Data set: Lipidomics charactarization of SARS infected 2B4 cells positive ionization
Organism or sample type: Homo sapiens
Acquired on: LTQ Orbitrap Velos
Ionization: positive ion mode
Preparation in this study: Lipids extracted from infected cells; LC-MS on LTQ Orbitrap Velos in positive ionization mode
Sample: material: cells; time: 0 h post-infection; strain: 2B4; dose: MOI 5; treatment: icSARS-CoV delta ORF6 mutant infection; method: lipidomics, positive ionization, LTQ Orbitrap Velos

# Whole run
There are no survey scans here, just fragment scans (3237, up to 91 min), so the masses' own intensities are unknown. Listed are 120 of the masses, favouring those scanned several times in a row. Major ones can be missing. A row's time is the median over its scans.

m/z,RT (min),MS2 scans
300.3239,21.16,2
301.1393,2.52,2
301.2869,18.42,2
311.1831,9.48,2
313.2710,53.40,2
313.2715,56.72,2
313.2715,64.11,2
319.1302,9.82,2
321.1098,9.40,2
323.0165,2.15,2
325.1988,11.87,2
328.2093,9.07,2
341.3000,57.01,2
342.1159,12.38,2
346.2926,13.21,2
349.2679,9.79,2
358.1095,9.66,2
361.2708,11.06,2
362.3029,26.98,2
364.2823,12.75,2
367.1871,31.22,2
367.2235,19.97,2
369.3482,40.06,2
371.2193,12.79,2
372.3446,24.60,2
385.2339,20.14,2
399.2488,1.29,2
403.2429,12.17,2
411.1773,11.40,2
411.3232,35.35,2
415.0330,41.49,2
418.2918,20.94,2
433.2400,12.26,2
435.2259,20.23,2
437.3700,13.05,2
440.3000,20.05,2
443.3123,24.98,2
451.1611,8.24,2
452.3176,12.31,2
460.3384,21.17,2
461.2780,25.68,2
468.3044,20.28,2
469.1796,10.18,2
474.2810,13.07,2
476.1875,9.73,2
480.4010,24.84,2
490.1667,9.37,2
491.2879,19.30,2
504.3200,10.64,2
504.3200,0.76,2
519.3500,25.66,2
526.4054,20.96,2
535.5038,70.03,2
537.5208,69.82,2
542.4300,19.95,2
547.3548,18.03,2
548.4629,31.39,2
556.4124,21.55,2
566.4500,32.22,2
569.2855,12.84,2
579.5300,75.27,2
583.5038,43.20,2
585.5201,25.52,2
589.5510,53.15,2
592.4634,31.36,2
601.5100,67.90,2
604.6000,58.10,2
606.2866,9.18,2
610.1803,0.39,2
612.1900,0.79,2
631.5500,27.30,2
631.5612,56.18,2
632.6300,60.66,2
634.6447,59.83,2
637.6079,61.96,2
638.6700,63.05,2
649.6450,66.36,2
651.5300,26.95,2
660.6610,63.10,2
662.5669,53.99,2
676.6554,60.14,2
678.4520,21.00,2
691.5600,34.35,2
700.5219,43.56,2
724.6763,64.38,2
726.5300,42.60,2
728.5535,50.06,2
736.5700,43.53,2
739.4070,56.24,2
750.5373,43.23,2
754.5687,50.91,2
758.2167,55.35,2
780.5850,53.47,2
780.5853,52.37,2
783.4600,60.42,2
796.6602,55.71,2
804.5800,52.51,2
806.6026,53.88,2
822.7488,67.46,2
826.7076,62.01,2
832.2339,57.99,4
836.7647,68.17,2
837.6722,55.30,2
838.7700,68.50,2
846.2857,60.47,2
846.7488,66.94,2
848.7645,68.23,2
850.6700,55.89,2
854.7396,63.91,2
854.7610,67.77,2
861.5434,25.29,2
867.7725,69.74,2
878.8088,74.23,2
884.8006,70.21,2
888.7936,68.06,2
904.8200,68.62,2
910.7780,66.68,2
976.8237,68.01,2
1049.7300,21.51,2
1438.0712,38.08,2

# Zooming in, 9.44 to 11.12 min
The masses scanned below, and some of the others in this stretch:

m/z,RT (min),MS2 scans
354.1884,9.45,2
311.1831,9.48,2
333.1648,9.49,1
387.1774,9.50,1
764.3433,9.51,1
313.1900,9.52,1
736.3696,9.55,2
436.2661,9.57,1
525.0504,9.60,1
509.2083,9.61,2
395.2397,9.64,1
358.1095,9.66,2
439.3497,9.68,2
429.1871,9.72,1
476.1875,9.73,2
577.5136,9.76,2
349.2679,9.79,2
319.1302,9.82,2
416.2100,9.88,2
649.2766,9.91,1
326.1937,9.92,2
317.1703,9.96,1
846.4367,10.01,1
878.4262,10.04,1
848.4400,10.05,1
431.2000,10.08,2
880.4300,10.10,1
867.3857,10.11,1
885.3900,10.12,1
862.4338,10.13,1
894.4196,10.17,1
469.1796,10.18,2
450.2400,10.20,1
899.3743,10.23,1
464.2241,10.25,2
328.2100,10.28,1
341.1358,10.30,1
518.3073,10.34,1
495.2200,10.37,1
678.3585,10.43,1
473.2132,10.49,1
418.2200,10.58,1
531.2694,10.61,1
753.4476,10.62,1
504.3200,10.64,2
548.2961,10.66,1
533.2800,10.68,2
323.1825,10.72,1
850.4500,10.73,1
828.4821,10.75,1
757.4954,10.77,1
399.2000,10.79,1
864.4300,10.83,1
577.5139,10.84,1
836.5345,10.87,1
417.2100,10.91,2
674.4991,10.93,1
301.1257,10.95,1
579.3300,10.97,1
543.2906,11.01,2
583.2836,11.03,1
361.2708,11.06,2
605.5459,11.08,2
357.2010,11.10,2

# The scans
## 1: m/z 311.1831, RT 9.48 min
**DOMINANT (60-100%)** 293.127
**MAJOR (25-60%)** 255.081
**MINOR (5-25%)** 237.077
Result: Ion formula probably C17H27O5+. This scan alone may not settle the call. Some main peaks are unassigned, so the spectrum may be mixed.

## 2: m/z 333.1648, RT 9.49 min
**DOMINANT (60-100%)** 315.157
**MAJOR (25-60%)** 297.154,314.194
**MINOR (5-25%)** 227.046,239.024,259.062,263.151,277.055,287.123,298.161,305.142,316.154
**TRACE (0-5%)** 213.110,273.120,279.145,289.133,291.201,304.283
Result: Ion formula probably C17H26NaO5+. This scan alone may not settle the call. Some main peaks are unassigned, so the spectrum may be mixed.

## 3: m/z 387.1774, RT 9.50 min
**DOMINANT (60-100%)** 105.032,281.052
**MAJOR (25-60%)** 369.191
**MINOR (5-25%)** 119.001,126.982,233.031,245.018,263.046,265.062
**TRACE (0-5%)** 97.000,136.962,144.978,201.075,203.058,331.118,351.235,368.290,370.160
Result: Ion formula probably C22H27O6+. Some main peaks are unassigned, so the spectrum may be mixed.

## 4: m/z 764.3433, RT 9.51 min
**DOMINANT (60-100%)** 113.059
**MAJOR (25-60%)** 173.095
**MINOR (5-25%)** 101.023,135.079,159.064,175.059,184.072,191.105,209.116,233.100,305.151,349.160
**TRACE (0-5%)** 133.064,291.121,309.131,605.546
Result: C38H54NO15+; most likely C38H50O15 as [M+NH4]+. No structure assigned.

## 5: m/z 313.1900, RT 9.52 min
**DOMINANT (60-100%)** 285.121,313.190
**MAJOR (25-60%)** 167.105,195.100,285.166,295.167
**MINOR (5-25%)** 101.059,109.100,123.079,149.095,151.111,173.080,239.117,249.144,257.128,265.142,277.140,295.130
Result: Precursor loses C4H8 to 257.128. Fragments with one fitting formula: 151.111 C10H15O+, 123.079 C8H11O+, 109.100 C8H13+. No confident formula. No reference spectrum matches.

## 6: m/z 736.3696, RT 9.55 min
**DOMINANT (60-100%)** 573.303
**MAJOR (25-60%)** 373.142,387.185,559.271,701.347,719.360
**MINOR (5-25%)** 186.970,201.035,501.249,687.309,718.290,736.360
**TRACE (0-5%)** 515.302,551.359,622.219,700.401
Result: C34H58NO16+; most likely C34H54O16 as [M+NH4]+. No structure assigned. This scan alone may not settle the call.

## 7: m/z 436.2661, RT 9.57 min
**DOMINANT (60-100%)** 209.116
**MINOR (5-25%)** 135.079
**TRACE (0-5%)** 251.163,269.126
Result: [M+NH4]+ of C24H34O6, probably CC(C)OCC(O)COc1ccc(C(C)(C)c2ccc(OCC(O)CO)cc2)cc1. Class: Benzene and substituted derivatives.
Chance of each structure for C24H34O6 [M+NH4]+:
CC(C)OCC(O)COc1ccc(C(C)(C)c2ccc(OCC(O)CO)cc2)cc1 78%
something else 22%

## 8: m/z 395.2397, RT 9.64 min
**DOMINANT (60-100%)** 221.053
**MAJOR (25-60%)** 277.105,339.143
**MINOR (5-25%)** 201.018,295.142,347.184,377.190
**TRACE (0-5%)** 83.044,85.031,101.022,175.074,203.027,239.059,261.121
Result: Ion formula probably C22H35O6+. Another ion of the same compound would help confirm this. Some main peaks are unassigned, so the spectrum may be mixed.

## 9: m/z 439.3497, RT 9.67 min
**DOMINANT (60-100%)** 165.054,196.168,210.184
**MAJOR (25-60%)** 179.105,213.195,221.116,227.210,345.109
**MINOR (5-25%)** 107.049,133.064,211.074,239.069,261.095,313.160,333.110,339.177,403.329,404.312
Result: Precursor loses H2O + NH3 to 404.312, 2 H2O to 403.329. C25H47N2O4+; most likely C25H46N2O4 as [M+H]+. No structure assigned.

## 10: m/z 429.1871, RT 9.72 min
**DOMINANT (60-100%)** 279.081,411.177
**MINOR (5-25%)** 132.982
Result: Precursor loses H2O to 411.177. The ion is C24H29O7+. This scan alone may not settle the call. Some main peaks are unassigned, so the spectrum may be mixed.

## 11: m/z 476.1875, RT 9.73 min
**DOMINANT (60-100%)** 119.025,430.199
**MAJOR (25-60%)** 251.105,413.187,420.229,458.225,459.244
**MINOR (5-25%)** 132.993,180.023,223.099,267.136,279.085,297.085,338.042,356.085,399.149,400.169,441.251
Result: Ion formula probably C24H30NO9+. Another ion of the same compound would help confirm this. Some main peaks are unassigned, so the spectrum may be mixed.

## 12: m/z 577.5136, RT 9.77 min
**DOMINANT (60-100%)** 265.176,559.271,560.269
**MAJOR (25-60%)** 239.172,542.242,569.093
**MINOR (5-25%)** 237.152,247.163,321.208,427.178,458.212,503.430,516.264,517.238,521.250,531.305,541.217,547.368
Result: The ion is C37H69O4+. This scan alone may not settle the call.

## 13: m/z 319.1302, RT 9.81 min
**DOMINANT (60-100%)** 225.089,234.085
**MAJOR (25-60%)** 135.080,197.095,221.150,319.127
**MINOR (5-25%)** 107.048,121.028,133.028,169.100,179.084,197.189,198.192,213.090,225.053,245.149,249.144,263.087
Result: C21H19O3+; most likely C21H18O3 as [M+H]+. No structure assigned.

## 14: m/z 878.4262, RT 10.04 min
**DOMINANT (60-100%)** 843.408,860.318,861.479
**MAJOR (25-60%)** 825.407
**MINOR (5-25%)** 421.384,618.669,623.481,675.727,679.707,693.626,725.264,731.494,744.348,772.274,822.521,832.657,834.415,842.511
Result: Ion formula probably C48H64NO14+. Another ion of the same compound would help confirm this. Some main peaks are unassigned, so the spectrum may be mixed.

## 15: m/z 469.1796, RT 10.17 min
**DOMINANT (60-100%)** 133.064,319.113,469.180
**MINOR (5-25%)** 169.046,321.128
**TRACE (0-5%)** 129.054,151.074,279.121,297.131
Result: C24H30NaO8+; most likely C24H30O8 as [M+Na]+. No structure assigned.

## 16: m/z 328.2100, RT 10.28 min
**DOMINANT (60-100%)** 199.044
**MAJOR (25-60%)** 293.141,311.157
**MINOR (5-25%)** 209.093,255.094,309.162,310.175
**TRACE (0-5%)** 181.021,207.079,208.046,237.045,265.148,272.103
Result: Ion formula probably C17H30NO5+. This scan alone may not settle the call. Some main peaks are unassigned, so the spectrum may be mixed.

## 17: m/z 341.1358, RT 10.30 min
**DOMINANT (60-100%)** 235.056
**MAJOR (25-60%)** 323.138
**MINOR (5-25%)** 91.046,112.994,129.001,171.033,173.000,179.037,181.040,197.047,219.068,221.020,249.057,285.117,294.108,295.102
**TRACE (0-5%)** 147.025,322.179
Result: Ion formula probably C20H21O5+. This scan alone may not settle the call. Some main peaks are unassigned, so the spectrum may be mixed.

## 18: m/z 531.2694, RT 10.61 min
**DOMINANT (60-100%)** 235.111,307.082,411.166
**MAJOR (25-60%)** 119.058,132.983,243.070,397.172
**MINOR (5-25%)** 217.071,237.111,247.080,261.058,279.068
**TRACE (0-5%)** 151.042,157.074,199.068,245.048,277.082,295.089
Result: Ion formula probably C33H39O6+. Another ion of the same compound would help confirm this. Some main peaks are unassigned, so the spectrum may be mixed.

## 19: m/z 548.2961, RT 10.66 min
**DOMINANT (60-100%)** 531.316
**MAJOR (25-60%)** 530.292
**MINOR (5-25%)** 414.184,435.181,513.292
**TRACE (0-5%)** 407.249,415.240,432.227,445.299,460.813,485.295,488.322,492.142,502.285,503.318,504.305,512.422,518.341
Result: Ion formula probably C33H42NO6+. This scan alone may not settle the call. Some main peaks are unassigned, so the spectrum may be mixed.

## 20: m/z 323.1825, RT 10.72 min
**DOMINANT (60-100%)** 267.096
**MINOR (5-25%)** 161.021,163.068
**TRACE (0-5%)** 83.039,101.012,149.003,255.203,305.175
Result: Ion formula probably C18H27O5+. This scan alone may not settle the call. Some main peaks are unassigned, so the spectrum may be mixed.

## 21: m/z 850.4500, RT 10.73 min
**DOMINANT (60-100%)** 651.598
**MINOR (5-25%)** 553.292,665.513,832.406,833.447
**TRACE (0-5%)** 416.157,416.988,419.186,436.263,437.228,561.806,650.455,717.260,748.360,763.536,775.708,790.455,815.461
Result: Ion formula probably C42H69NNaO15+. Some main peaks are unassigned, so the spectrum may be mixed.

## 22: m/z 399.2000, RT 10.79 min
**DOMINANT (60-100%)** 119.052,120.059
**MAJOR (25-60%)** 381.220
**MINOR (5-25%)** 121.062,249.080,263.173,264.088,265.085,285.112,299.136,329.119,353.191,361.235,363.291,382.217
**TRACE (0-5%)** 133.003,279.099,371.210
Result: Ion formula probably C21H27N4O4+. Some main peaks are unassigned, so the spectrum may be mixed.

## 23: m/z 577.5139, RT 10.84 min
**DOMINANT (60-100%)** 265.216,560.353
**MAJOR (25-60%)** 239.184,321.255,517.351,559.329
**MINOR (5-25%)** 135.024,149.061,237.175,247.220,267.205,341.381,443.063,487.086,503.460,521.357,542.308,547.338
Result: The ion is C37H69O4+. This scan alone may not settle the call.

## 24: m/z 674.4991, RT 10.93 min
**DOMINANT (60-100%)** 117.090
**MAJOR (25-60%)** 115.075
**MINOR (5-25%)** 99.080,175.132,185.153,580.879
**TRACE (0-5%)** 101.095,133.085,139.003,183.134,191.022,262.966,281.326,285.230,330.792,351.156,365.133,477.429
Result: Tentatively PPG (11), CC(O)COC(C)COC(C)COC(C)COC(C)COC(C)COC(C)COC(C)COC(C)COC(C)COC(C)CO (C33H68O12, [M+NH4]+). Class: Organooxygen compounds.
Chance of each structure for C33H68O12 [M+NH4]+:
PPG (11), CC(O)COC(C)COC(C)COC(C)COC(C)COC(C)COC(C)COC(C)COC(C)COC(C)COC(C)CO 68%
something else 32%

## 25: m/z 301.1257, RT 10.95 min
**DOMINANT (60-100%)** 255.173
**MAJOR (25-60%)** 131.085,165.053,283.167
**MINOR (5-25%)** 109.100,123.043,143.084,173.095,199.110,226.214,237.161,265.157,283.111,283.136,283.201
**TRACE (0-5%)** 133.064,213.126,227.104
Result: Fragments with one fitting formula: 143.084 C11H11+, 131.085 C10H11+, 109.100 C8H13+. No confident formula. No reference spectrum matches.

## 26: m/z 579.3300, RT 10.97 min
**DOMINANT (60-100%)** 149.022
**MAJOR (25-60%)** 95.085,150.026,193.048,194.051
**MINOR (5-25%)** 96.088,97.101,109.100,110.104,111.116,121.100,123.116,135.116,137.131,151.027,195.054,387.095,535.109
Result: Fragments with one fitting formula: 123.116 C9H15+, 121.100 C9H13+, 109.100 C8H13+, 97.101 C7H13+, 95.085 C7H11+. No confident formula. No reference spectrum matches.

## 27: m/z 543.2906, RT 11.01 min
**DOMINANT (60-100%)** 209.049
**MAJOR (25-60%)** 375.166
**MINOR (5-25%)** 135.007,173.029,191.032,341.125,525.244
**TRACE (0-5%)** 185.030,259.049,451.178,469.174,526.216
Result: Ion formula probably C31H43O8+. This scan alone may not settle the call. Some main peaks are unassigned, so the spectrum may be mixed.

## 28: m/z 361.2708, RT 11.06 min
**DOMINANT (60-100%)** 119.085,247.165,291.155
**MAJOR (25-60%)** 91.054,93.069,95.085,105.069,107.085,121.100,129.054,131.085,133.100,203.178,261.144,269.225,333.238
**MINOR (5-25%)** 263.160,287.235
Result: The ion is C23H37O3+.

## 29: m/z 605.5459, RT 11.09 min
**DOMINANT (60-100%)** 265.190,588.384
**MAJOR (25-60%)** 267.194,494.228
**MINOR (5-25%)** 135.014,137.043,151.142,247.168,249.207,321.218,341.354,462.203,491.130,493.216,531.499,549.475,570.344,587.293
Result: The ion is C39H73O4+. This scan alone may not settle the call.

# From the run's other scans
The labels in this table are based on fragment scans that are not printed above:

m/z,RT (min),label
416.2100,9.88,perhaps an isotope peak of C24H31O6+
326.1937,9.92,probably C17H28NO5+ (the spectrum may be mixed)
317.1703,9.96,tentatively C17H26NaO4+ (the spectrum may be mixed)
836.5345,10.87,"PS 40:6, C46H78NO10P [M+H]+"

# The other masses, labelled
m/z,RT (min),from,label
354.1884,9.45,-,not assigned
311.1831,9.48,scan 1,tentatively C17H27O5+ (the spectrum may be mixed)
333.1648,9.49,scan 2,tentatively C17H26NaO5+ (the spectrum may be mixed)
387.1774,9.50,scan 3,tentatively C22H27O6+ (the spectrum may be mixed)
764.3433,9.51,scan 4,probably C38H50O15 [M+NH4]+
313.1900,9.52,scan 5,not assigned
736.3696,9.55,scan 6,probably C34H54O16 [M+NH4]+
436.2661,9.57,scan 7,"likely CC(C)OCC(O)COc1ccc(C(C)(C)c2ccc(OCC(O)CO)cc2)cc1, C24H34O6 [M+NH4]+, usually a lab contaminant"
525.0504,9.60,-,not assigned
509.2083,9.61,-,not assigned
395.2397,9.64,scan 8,tentatively C22H35O6+ (the spectrum may be mixed)
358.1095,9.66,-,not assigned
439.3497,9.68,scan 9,probably C25H46N2O4 [M+H]+
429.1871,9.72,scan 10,probably C24H29O7+ (the spectrum may be mixed)
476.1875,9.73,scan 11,tentatively C24H30NO9+ (the spectrum may be mixed)
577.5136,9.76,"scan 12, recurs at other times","probably C37H69O4+ (perhaps background, or a peak's tail)"
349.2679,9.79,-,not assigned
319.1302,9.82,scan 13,probably C21H18O3 [M+H]+
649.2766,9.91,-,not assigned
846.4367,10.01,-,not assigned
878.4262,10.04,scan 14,tentatively C48H64NO14+ (the spectrum may be mixed)
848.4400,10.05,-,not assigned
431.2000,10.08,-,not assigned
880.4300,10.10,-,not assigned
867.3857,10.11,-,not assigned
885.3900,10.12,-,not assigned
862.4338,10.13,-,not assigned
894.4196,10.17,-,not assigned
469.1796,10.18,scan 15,probably C24H30O8 [M+Na]+
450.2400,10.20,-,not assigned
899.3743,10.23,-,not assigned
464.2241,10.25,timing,probably [M+NH4]+ of the molecule that gives 469.1796 (C24H30O8)
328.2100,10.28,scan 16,tentatively C17H30NO5+ (the spectrum may be mixed)
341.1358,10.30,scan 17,tentatively C20H21O5+ (the spectrum may be mixed)
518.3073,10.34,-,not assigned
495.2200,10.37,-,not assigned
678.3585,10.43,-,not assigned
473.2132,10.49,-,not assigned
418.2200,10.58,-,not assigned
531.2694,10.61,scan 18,tentatively C33H39O6+ (the spectrum may be mixed)
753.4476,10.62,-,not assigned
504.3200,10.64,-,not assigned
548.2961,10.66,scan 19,tentatively C33H42NO6+ (the spectrum may be mixed)
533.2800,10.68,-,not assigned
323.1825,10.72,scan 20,tentatively C18H27O5+ (the spectrum may be mixed)
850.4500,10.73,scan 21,tentatively C42H69NNaO15+ (the spectrum may be mixed)
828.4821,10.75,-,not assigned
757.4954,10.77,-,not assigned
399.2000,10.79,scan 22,tentatively C21H27N4O4+ (the spectrum may be mixed)
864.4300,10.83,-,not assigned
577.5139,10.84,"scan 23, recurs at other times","probably C37H69O4+ (perhaps background, or a peak's tail)"
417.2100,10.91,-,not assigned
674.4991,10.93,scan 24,"tentatively PPG (11), C33H68O12 [M+NH4]+, usually a lab contaminant"
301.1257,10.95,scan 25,not assigned
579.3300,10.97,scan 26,not assigned
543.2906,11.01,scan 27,tentatively C31H43O8+ (the spectrum may be mixed)
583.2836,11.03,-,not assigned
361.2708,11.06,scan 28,C23H37O3+
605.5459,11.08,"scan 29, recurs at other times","probably C39H73O4+ (perhaps background, or a peak's tail)"
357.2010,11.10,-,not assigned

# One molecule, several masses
- At 10.18 min, 2 masses probably come from one molecule, C24H30O8: 469.1796 [M+Na]+ and 464.2241 [M+NH4]+.